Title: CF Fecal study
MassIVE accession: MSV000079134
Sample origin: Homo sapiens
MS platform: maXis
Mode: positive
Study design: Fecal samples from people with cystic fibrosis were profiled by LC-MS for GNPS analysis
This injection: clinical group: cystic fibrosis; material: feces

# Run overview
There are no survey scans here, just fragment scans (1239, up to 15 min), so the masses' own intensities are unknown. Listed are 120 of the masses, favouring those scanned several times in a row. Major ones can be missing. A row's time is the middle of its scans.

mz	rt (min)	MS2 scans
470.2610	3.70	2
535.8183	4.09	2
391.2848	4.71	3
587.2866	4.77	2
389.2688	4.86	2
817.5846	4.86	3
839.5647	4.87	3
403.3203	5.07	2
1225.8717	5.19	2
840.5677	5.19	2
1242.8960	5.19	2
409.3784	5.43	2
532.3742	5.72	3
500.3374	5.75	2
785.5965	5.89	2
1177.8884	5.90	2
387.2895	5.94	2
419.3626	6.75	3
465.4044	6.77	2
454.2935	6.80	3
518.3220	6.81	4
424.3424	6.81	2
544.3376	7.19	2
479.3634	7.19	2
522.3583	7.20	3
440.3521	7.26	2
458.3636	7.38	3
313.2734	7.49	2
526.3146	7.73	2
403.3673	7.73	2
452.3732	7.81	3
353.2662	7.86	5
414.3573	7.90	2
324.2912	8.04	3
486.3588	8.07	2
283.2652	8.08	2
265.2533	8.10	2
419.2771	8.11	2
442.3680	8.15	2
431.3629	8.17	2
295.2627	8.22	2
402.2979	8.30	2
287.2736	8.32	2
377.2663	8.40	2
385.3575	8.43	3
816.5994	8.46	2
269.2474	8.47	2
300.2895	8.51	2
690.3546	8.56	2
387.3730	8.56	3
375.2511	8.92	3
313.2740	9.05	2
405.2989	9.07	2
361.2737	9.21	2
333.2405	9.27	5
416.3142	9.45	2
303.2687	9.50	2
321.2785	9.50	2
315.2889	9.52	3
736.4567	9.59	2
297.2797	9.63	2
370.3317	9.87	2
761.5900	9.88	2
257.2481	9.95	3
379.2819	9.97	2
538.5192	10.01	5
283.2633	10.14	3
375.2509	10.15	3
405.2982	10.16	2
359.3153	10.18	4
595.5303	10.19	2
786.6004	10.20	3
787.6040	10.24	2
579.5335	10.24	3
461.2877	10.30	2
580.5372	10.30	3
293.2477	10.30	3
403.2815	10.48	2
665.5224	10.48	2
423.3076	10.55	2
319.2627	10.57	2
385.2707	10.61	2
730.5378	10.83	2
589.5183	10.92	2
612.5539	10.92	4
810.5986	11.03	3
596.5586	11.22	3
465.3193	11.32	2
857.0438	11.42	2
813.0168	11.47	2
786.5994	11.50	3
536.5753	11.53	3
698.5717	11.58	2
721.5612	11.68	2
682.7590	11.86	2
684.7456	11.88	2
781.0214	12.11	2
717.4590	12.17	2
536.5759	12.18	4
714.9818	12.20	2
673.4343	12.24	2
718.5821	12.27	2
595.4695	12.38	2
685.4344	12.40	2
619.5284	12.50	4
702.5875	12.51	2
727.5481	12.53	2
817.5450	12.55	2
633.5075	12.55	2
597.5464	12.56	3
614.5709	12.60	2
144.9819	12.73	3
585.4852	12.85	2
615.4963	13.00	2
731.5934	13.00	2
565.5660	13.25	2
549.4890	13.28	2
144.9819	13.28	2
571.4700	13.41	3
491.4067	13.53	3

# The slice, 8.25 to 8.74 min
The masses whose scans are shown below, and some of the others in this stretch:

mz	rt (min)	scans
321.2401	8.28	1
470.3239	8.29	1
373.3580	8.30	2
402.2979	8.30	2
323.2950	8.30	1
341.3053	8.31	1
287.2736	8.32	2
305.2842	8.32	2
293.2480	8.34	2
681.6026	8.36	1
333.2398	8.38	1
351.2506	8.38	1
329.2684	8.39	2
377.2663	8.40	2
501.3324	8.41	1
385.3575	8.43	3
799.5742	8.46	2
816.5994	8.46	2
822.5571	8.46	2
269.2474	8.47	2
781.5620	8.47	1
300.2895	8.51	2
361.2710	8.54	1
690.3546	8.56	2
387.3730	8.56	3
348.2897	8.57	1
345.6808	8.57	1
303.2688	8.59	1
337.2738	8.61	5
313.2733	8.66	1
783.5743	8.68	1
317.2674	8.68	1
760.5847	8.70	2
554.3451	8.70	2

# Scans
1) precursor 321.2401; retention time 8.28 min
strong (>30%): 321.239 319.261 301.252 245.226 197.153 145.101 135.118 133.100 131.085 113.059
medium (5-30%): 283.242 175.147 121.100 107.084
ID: Composition C18H34NaO3+; not identified further. This ion alone may not settle the call. (p = 0.95).
Peak assignments:
- 321.239 = precursor
- 245.226 = C18H29+
- 197.153 = C12H21O2+ loss of C6H13NaO
- 175.147 = C13H19+
- 145.101 = C11H13+
- 131.085 = C10H11+
- 121.100 = C9H13+
- 113.059 = C6H9O2+

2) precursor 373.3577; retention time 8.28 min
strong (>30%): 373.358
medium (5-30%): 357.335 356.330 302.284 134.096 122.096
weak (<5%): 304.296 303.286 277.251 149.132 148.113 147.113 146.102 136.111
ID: Composition C25H45N2+; not identified further. (p = 0.99).
Peak assignments:
- 373.358 = precursor
- 356.330 = C25H42N+ loss of NH3
- 302.284 = C21H36N+ loss of C4H9N
- 149.132 = C11H17+
- 136.111 = C9H14N+
- 134.096 = C9H12N+
- 122.096 = C8H12N+

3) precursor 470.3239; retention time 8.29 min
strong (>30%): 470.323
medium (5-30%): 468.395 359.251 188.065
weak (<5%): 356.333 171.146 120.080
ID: Composition C27H45NNaO4+; not identified further. This ion alone may not settle the call.

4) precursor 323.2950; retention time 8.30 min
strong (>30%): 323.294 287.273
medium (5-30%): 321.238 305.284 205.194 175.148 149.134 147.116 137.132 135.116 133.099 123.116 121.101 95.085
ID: Composition C21H39O2+; not identified further. (p = 0.99).
Peak assignments:
- 323.294 = precursor
- 305.284 = C21H37O+ loss of H2O
- 287.273 = C21H35+ loss of 2 H2O
- 205.194 = C15H25+ loss of C6H14O2
- 175.148 = C13H19+
- 147.116 = C11H15+
- 137.132 = C10H17+ loss of C11H22O2
- 135.116 = C10H15+ loss of C11H24O2
- 123.116 = C9H15+
- 121.101 = C9H13+
- 95.085 = C7H11+

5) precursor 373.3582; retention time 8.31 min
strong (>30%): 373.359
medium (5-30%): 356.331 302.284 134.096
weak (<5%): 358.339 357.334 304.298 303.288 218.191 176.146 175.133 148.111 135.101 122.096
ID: Composition C25H45N2+; not identified further. (p = 0.99).
Peak assignments:
- 373.359 = precursor
- 356.331 = C25H42N+ loss of NH3
- 304.298 = C21H38N+ loss of C4H7N
- 302.284 = C21H36N+ loss of C4H9N
- 134.096 = C9H12N+
- 122.096 = C8H12N+

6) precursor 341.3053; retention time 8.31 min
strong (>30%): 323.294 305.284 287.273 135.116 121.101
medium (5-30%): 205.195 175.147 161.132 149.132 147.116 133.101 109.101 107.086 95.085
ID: Composition C21H41O3+; not identified further. (p = 1.00).
Peak assignments:
- 323.294 = C21H39O2+ loss of H2O
- 305.284 = C21H37O+ loss of 2 H2O
- 287.273 = C21H35+ loss of 3 H2O
- 175.147 = C13H19+
- 161.132 = C12H17+
- 149.132 = C11H17+
- 147.116 = C11H15+
- 135.116 = C10H15+
- 133.101 = C10H13+
- 121.101 = C9H13+
- 109.101 = C8H13+
- 107.086 = C8H11+
- 95.085 = C7H11+

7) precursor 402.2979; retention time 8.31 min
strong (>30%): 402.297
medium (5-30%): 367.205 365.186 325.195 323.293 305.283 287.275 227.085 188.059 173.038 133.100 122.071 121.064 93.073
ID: Fragments with one fitting formula: 133.100 C10H13+, 122.071 C6H8N3+.

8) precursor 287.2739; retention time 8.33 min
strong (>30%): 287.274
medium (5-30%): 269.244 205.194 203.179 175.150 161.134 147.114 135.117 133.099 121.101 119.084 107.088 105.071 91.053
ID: Composition C21H35+; not identified further. This ion alone may not settle the call.

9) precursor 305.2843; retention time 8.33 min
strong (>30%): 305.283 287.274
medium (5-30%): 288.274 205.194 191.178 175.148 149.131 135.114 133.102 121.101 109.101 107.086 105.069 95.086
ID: Composition C21H37O+; not identified further. (p = 1.00).
Peak assignments:
- 305.283 = precursor
- 287.274 = C21H35+ loss of H2O
- 205.194 = C15H25+ loss of C6H12O
- 175.148 = C13H19+ loss of C8H18O
- 149.131 = C11H17+ loss of C10H20O
- 133.102 = C10H13+ loss of C11H24O
- 121.101 = C9H13+ loss of C12H24O
- 109.101 = C8H13+ loss of C13H24O
- 107.086 = C8H11+ loss of C13H26O
- 105.069 = C8H9+
- 95.086 = C7H11+

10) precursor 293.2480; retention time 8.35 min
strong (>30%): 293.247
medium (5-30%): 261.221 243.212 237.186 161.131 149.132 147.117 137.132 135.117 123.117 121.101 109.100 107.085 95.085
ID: C19H33O2+; most likely C19H32O2 as [M+H]+. No structure assigned. (p = 0.80).
Peak assignments:
- 293.247 = precursor
- 261.221 = C18H29O+ loss of CH4O
- 237.186 = C15H25O2+ loss of C4H8
- 149.132 = C11H17+ loss of C8H16O2
- 147.117 = C11H15+ loss of C8H18O2
- 137.132 = C10H17+ loss of C9H16O2
- 135.117 = C10H15+ loss of C9H18O2
- 123.117 = C9H15+ loss of C10H18O2
- 121.101 = C9H13+ loss of C10H20O2
- 109.100 = C8H13+ loss of C11H20O2
- 107.085 = C8H11+ loss of C11H22O2
- 95.085 = C7H11+ loss of C12H22O2

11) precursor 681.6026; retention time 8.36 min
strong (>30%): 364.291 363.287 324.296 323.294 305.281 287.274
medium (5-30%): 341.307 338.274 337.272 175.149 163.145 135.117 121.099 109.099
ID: Composition C42H81O6+; not identified further. (p = 0.96).
Peak assignments:
- 363.287 = C23H39O3+
- 341.307 = C21H41O3+
- 337.272 = C21H37O3+
- 323.294 = C21H39O2+
- 287.274 = C21H35+
- 175.149 = C13H19+
- 135.117 = C10H15+

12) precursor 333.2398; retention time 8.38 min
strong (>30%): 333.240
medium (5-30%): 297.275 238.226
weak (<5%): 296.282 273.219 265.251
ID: Ion formula probably C19H34NaO3+.

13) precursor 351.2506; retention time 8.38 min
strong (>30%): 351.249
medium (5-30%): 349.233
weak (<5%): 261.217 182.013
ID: Composition C19H36NaO4+; not identified further. This ion alone may not settle the call.

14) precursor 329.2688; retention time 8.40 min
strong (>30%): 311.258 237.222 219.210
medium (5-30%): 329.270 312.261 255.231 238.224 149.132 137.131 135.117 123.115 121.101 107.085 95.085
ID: Probably MG 16:1, C19H36O4, as [M+H]+. (p = 0.77).
Peak assignments:
- 329.270 = precursor
- 311.258 = C19H35O3+ loss of H2O
- 255.231 = C16H31O2+ loss of C3H6O2
- 237.222 = C16H29O+ loss of C3H8O3
- 219.210 = C16H27+
- 149.132 = C11H17+
- 135.117 = C10H15+
- 121.101 = C9H13+
- 107.085 = C8H11+
- 95.085 = C7H11+

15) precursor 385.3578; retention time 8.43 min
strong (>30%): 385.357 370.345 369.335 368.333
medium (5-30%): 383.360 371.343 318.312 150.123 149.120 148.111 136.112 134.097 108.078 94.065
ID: Fragments with one fitting formula: 150.123 C5H16N3O2+, 136.112 C9H14N+, 134.097 C9H12N+, 94.065 C6H8N+.

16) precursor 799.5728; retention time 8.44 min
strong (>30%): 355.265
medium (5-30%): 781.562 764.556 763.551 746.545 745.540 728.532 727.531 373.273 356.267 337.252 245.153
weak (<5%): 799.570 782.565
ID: Tentatively CC(CCC(=O)OC1CCC2(C)C(C1)CC(O)C1C2CC(O)C2(C)C(C(C)CCC(=O)O)CCC12)C1CCC2C3C(O)CC4CC(O)CCC4(C)C3CC(O)C12C or a related isomer (C48H78O9, [M+H]+). (p = 0.52).
Peak assignments:
- 799.570 = precursor
- 781.562 = C48H77O8+ loss of H2O
- 763.551 = C48H75O7+ loss of 2 H2O
- 745.540 = C48H73O6+ loss of 3 H2O
- 727.531 = C48H71O5+
- 373.273 = C24H37O3+
- 355.265 = C24H35O2+
- 337.252 = C24H33O+
- 245.153 = C16H21O2+
Candidates for C48H78O9 [M+H]+, with the chance of each:
- CC(CCC(=O)OC1CCC2(C)C(C1)CC(O)C1C2CC(O)C2(C)C(C(C)CCC(=O)O)CCC12)C1CCC2C3C(O)CC4CC(O)CCC4(C)C3CC(O)C12C: 0.35
- CC(CCC(=O)OC(=O)CCC(C)C1CCC2C3C(O)CC4CC(O)CCC4(C)C3CC(O)C12C)C1CCC2C3C(O)CC4CC(O)CCC4(C)C3CC(O)C12C: 0.07
- other: 0.58

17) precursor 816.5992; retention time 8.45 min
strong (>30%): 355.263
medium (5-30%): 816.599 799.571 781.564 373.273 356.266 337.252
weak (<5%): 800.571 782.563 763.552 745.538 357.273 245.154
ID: Appears at about the same time as scan 16, and together they fit one molecule, C48H78O9, as [M+H]+ there and [M+NH4]+ here. That would make the ion C48H82NO9+.
Peak assignments:
- 816.599 = precursor
- 800.571 = C47H78NO9+ loss of CH4
- 799.571 = C48H79O9+ loss of NH3
- 781.564 = C48H77O8+ loss of H2O + NH3
- 373.273 = C24H37O3+
- 355.263 = C24H35O2+
- 337.252 = C24H33O+
- 245.154 = C16H21O2+
Candidates for C48H78O9 [M+NH4]+, with the chance of each:
- CC(CCC(=O)OC1CCC2(C)C(C1)CC(O)C1C2CC(O)C2(C)C(C(C)CCC(=O)O)CCC12)C1CCC2C3C(O)CC4CC(O)CCC4(C)C3CC(O)C12C: 0.38
- CC(CCC(=O)OC(=O)CCC(C)C1CCC2C3C(O)CC4CC(O)CCC4(C)C3CC(O)C12C)C1CCC2C3C(O)CC4CC(O)CCC4(C)C3CC(O)C12C: 0.09
- CC(CCC(=O)O)C1CCC2C3C(O)CC4CCCC(C5CC(O)CC6CC(O)C7C8CCC(C(C)CCC(=O)O)C8(C)C(O)CC7C65C)C4(C)C3CC(O)C12C: 0.06
- other: 0.47

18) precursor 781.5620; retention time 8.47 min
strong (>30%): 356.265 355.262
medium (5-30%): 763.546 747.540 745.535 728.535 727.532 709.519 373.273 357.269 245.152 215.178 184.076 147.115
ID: Comes out with scan 16, and together they fit one molecule, C48H78O9, as [M+H]+ there and [M+H-H2O]+ here. So this ion is probably C48H77O8+.
Peak assignments:
- 763.546 = C48H75O7+ loss of H2O
- 745.535 = C48H73O6+ loss of 2 H2O
- 728.535 = C48H72O5+•
- 727.532 = C48H71O5+ loss of 3 H2O
- 709.519 = C48H69O4+
- 373.273 = C24H37O3+
- 355.262 = C24H35O2+
- 245.152 = C16H21O2+
- 215.178 = C16H23+

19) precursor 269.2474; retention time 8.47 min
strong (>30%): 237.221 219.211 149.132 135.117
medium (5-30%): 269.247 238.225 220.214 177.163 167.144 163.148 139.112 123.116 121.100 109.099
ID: Composition C17H33O2+; not identified further. (p = 1.00). Class: Fatty Acyls.
Peak assignments:
- 269.247 = precursor
- 237.221 = C16H29O+ loss of CH4O
- 219.211 = C16H27+
- 167.144 = C11H19O+ loss of C6H14O
- 139.112 = C9H15O+ loss of C8H18O
- 135.117 = C10H15+
- 123.116 = C9H15+ loss of C8H18O2
- 121.100 = C9H13+

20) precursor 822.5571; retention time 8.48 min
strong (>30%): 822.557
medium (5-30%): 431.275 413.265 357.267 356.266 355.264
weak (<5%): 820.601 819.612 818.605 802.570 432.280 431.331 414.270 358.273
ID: Ion formula probably C48H78NaO9+. The selected precursor is its M+1 isotope peak. (p = 0.53)

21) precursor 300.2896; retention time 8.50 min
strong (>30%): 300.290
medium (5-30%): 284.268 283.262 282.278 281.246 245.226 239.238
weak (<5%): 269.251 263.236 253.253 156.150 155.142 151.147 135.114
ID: C18H38NO2+; most likely C18H37NO2 as [M+H]+. No structure assigned.

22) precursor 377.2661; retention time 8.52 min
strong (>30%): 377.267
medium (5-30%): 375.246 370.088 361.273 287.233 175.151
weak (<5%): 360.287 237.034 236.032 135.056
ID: Ion formula probably C21H38NaO4+. A better scan would help confirm this.

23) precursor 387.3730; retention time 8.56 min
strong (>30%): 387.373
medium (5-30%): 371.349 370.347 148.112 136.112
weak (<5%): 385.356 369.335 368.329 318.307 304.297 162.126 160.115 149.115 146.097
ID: Composition C26H47N2+; not identified further. (p = 0.92).
Peak assignments:
- 387.373 = precursor
- 370.347 = C26H44N+ loss of NH3
- 148.112 = C10H14N+
- 146.097 = C10H12N+
- 136.112 = C9H14N+

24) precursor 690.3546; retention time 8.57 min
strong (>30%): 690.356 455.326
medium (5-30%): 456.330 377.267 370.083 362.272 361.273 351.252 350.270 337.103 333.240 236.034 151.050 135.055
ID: No annotation.

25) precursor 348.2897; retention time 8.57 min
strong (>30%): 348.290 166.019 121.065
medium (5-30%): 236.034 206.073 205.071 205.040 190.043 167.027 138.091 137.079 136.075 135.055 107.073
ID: Ion formula probably C22H38NO2+. (p = 0.88).
Peak assignments:
- 348.290 = precursor
- 138.091 = C8H12NO+
- 136.075 = C8H10NO+
- 121.065 = C8H9O+

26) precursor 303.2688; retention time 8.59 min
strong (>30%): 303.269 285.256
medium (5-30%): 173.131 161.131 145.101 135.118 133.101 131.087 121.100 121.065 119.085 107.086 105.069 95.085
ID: Composition C21H35O+; not identified further. (p = 0.99).
Peak assignments:
- 303.269 = precursor
- 285.256 = C21H33+ loss of H2O
- 161.131 = C12H17+ loss of C9H18O
- 145.101 = C11H13+ loss of C10H22O
- 133.101 = C10H13+ loss of C11H22O
- 121.065 = C8H9O+ loss of C13H26
- 119.085 = C9H11+ loss of C12H24O
- 107.086 = C8H11+ loss of C13H24O
- 105.069 = C8H9+ loss of C13H26O
- 95.085 = C7H11+

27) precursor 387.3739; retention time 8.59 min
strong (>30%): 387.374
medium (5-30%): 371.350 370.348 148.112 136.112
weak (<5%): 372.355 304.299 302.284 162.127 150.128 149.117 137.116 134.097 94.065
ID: Composition C26H47N2+; not identified further. (p = 0.92).
Peak assignments:
- 387.374 = precursor
- 370.348 = C26H44N+ loss of NH3
- 304.299 = C21H38N+ loss of C5H9N
- 302.284 = C21H36N+ loss of C5H11N
- 162.127 = C11H16N+
- 150.128 = C10H16N+
- 148.112 = C10H14N+
- 136.112 = C9H14N+
- 134.097 = C9H12N+
- 94.065 = C6H8N+

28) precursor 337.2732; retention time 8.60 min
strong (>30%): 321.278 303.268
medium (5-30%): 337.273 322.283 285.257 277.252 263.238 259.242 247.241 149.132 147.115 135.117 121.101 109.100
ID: Composition C21H37O3+; not identified further.

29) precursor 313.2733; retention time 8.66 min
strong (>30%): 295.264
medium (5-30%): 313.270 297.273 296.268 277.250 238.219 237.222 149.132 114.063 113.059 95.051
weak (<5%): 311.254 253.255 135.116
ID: C19H37O3+; most likely C19H36O3 as [M+H]+. No structure assigned. (p = 0.85).
Peak assignments:
- 313.270 = precursor
- 295.264 = C19H35O2+ loss of H2O
- 237.222 = C16H29O+ loss of C3H8O2
- 149.132 = C11H17+
- 135.116 = C10H15+
- 113.059 = C6H9O2+
Candidates for C19H36O3 [M+H]+, with the chance of each:
- CCCCCCCCCCCCCC=CC(=O)CC(O)CO (in silico): 0.15
- other: 0.85

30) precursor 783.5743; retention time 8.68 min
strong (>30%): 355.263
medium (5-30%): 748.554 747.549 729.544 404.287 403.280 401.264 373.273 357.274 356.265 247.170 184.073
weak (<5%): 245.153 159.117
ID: Tentatively CC(CCC(=O)O)C1CCC2C3C(O)CC4CC(OC(=O)CCC(C)C5CCC6C7C(O)CC8CC(O)CCC8(C)C7CC(O)C56C)CCC4(C)C3CCC12C or a related isomer (C48H78O8, [M+H]+). (p = 0.50).
Peak assignments:
- 729.544 = C48H73O5+ loss of 3 H2O
- 373.273 = C24H37O3+
- 355.263 = C24H35O2+
- 247.170 = C16H23O2+
- 245.153 = C16H21O2+
- 159.117 = C12H15+
Candidates for C48H78O8 [M+H]+, with the chance of each:
- CC(CCC(=O)O)C1CCC2C3C(O)CC4CC(OC(=O)CCC(C)C5CCC6C7C(O)CC8CC(O)CCC8(C)C7CC(O)C56C)CCC4(C)C3CCC12C: 0.23
- CC(CCC(=O)OC1CCC2(C)C(C1)CC(O)C1C2CC(O)C2(C)C(C(C)CCC(=O)O)CCC12)C1CCC2C3CCC4CC(O)CCC4(C)C3CC(O)C12C: 0.12
- CC(CCC(=O)OC1CCC2(C)C(C1)CC(O)C1C2CC(O)C2(C)C(C(C)CCC(=O)O)CCC12)C1CCC2C3C(O)CC4CC(O)CCC4(C)C3CCC12C: 0.07
- other: 0.58

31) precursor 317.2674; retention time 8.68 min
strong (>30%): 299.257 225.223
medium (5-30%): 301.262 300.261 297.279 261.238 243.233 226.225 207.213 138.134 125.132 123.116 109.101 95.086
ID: Losses from the precursor: H2O to 299.257. Fragments with one fitting formula: 125.132 C9H17+, 109.101 C8H13+, 95.086 C7H11+.

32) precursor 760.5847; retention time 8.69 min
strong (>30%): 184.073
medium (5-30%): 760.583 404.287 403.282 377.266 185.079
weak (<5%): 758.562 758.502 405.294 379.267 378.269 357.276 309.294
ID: Fragments are those of a phosphatidylcholine. Mass fits PC 34:1, C42H82NO8P, as [M+H]+.
Peak assignments:
- 760.583 = precursor
- 403.282 = C25H39O4+
- 377.266 = C23H37O4+
- 184.073 = C5H15NO4P+

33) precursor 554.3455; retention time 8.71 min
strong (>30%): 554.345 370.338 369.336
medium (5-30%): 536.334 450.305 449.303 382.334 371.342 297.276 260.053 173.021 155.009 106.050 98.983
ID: Probably LPS 20:0, C26H52NO9P, as [M+H]+. (p = 0.75).
Peak assignments:
- 554.345 = precursor
- 536.334 = C26H51NO8P+ loss of H2O
- 449.303 = C23H46O6P+ loss of C3H7NO3
- 369.336 = C23H45O3+ loss of C3H8NO6P
- 260.053 = C6H15NO8P+
- 173.021 = C3H10O6P+
- 155.009 = C3H8O5P+
- 106.050 = C3H8NO3+
- 98.983 = H4O4P+

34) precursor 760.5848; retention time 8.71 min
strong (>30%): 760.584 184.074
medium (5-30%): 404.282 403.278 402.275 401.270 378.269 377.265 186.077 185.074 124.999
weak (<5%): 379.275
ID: Level 3: PC 34:1 | C42H82NO8P | [M+H]+.
Peak assignments:
- 760.584 = precursor
- 402.275 = C21H41NO4P+
- 184.074 = C5H15NO4P+
- 124.999 = C2H6O4P+

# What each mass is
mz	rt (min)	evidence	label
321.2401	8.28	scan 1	probably C18H34NaO3+
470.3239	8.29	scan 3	probably C27H45NNaO4+
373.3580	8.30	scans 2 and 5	C25H45N2+
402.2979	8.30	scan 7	unknown
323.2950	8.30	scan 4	C21H39O2+
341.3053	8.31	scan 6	C21H41O3+
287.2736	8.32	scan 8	probably C21H35+
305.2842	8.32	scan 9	C21H37O+
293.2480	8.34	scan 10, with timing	probably [M+H-2H2O]+ of the molecule that gives 329.2684 (likely MG 16:1)
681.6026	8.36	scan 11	C42H81O6+
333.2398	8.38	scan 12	tentatively C19H34NaO3+
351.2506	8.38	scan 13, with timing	probably [M+Na]+ of the molecule that gives 329.2684 (likely MG 16:1)
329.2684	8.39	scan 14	likely MG 16:1, C19H36O4 [M+H]+
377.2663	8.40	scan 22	tentatively C21H38NaO4+
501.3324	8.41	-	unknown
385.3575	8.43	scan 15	unknown
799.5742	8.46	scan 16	tentatively CC(CCC(=O)OC1CCC2(C)C(C1)CC(O)C1C2CC(O)C2(C)C(C(C)CCC(=O)O)CCC12)C1CCC2C3C(O)CC4CC(O)CCC4(C)C3CC(O)C12C or an isomer, C48H78O9 [M+H]+
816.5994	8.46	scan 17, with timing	probably [M+NH4]+ of the molecule that gives 799.5742 (C48H78O9)
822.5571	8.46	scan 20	perhaps an isotope peak of C48H78NaO9+
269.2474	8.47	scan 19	C17H33O2+
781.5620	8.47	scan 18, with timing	probably [M+H-H2O]+ of the molecule that gives 799.5742 (C48H78O9)
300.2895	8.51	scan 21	probably C18H37NO2 [M+H]+
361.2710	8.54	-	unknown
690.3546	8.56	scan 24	unknown
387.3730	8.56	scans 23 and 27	C26H47N2+
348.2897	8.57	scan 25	tentatively C22H38NO2+
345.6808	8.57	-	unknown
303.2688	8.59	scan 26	C21H35O+
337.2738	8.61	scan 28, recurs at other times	probably C21H37O3+ (perhaps background, or a peak's tail)
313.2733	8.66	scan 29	probably C19H36O3 [M+H]+
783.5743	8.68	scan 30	tentatively CC(CCC(=O)O)C1CCC2C3C(O)CC4CC(OC(=O)CCC(C)C5CCC6C7C(O)CC8CC(O)CCC8(C)C7CC(O)C56C)CCC4(C)C3CCC12C or an isomer, C48H78O8 [M+H]+
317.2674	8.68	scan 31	unknown
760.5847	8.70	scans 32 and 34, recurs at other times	PC 34:1, C42H82NO8P [M+H]+ (perhaps background, or a peak's tail)
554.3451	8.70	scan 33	likely LPS 20:0, C26H52NO9P [M+H]+

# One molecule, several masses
- At 8.39 min, 3 masses probably come from one molecule, likely MG 16:1 (C19H36O4): 329.2684 [M+H]+, 351.2506 [M+Na]+ and 293.2480 [M+H-2H2O]+.
- At 8.46 min, 3 masses probably come from one molecule, tentatively CC(CCC(=O)OC1CCC2(C)C(C1)CC(O)C1C2CC(O)C2(C)C(C(C)CCC(=O)O)CCC12)C1CCC2C3C(O)CC4CC(O)CCC4(C)C3CC(O)C12C or an isomer (C48H78O9): 799.5742 [M+H]+, 816.5994 [M+NH4]+ and 781.5620 [M+H-H2O]+.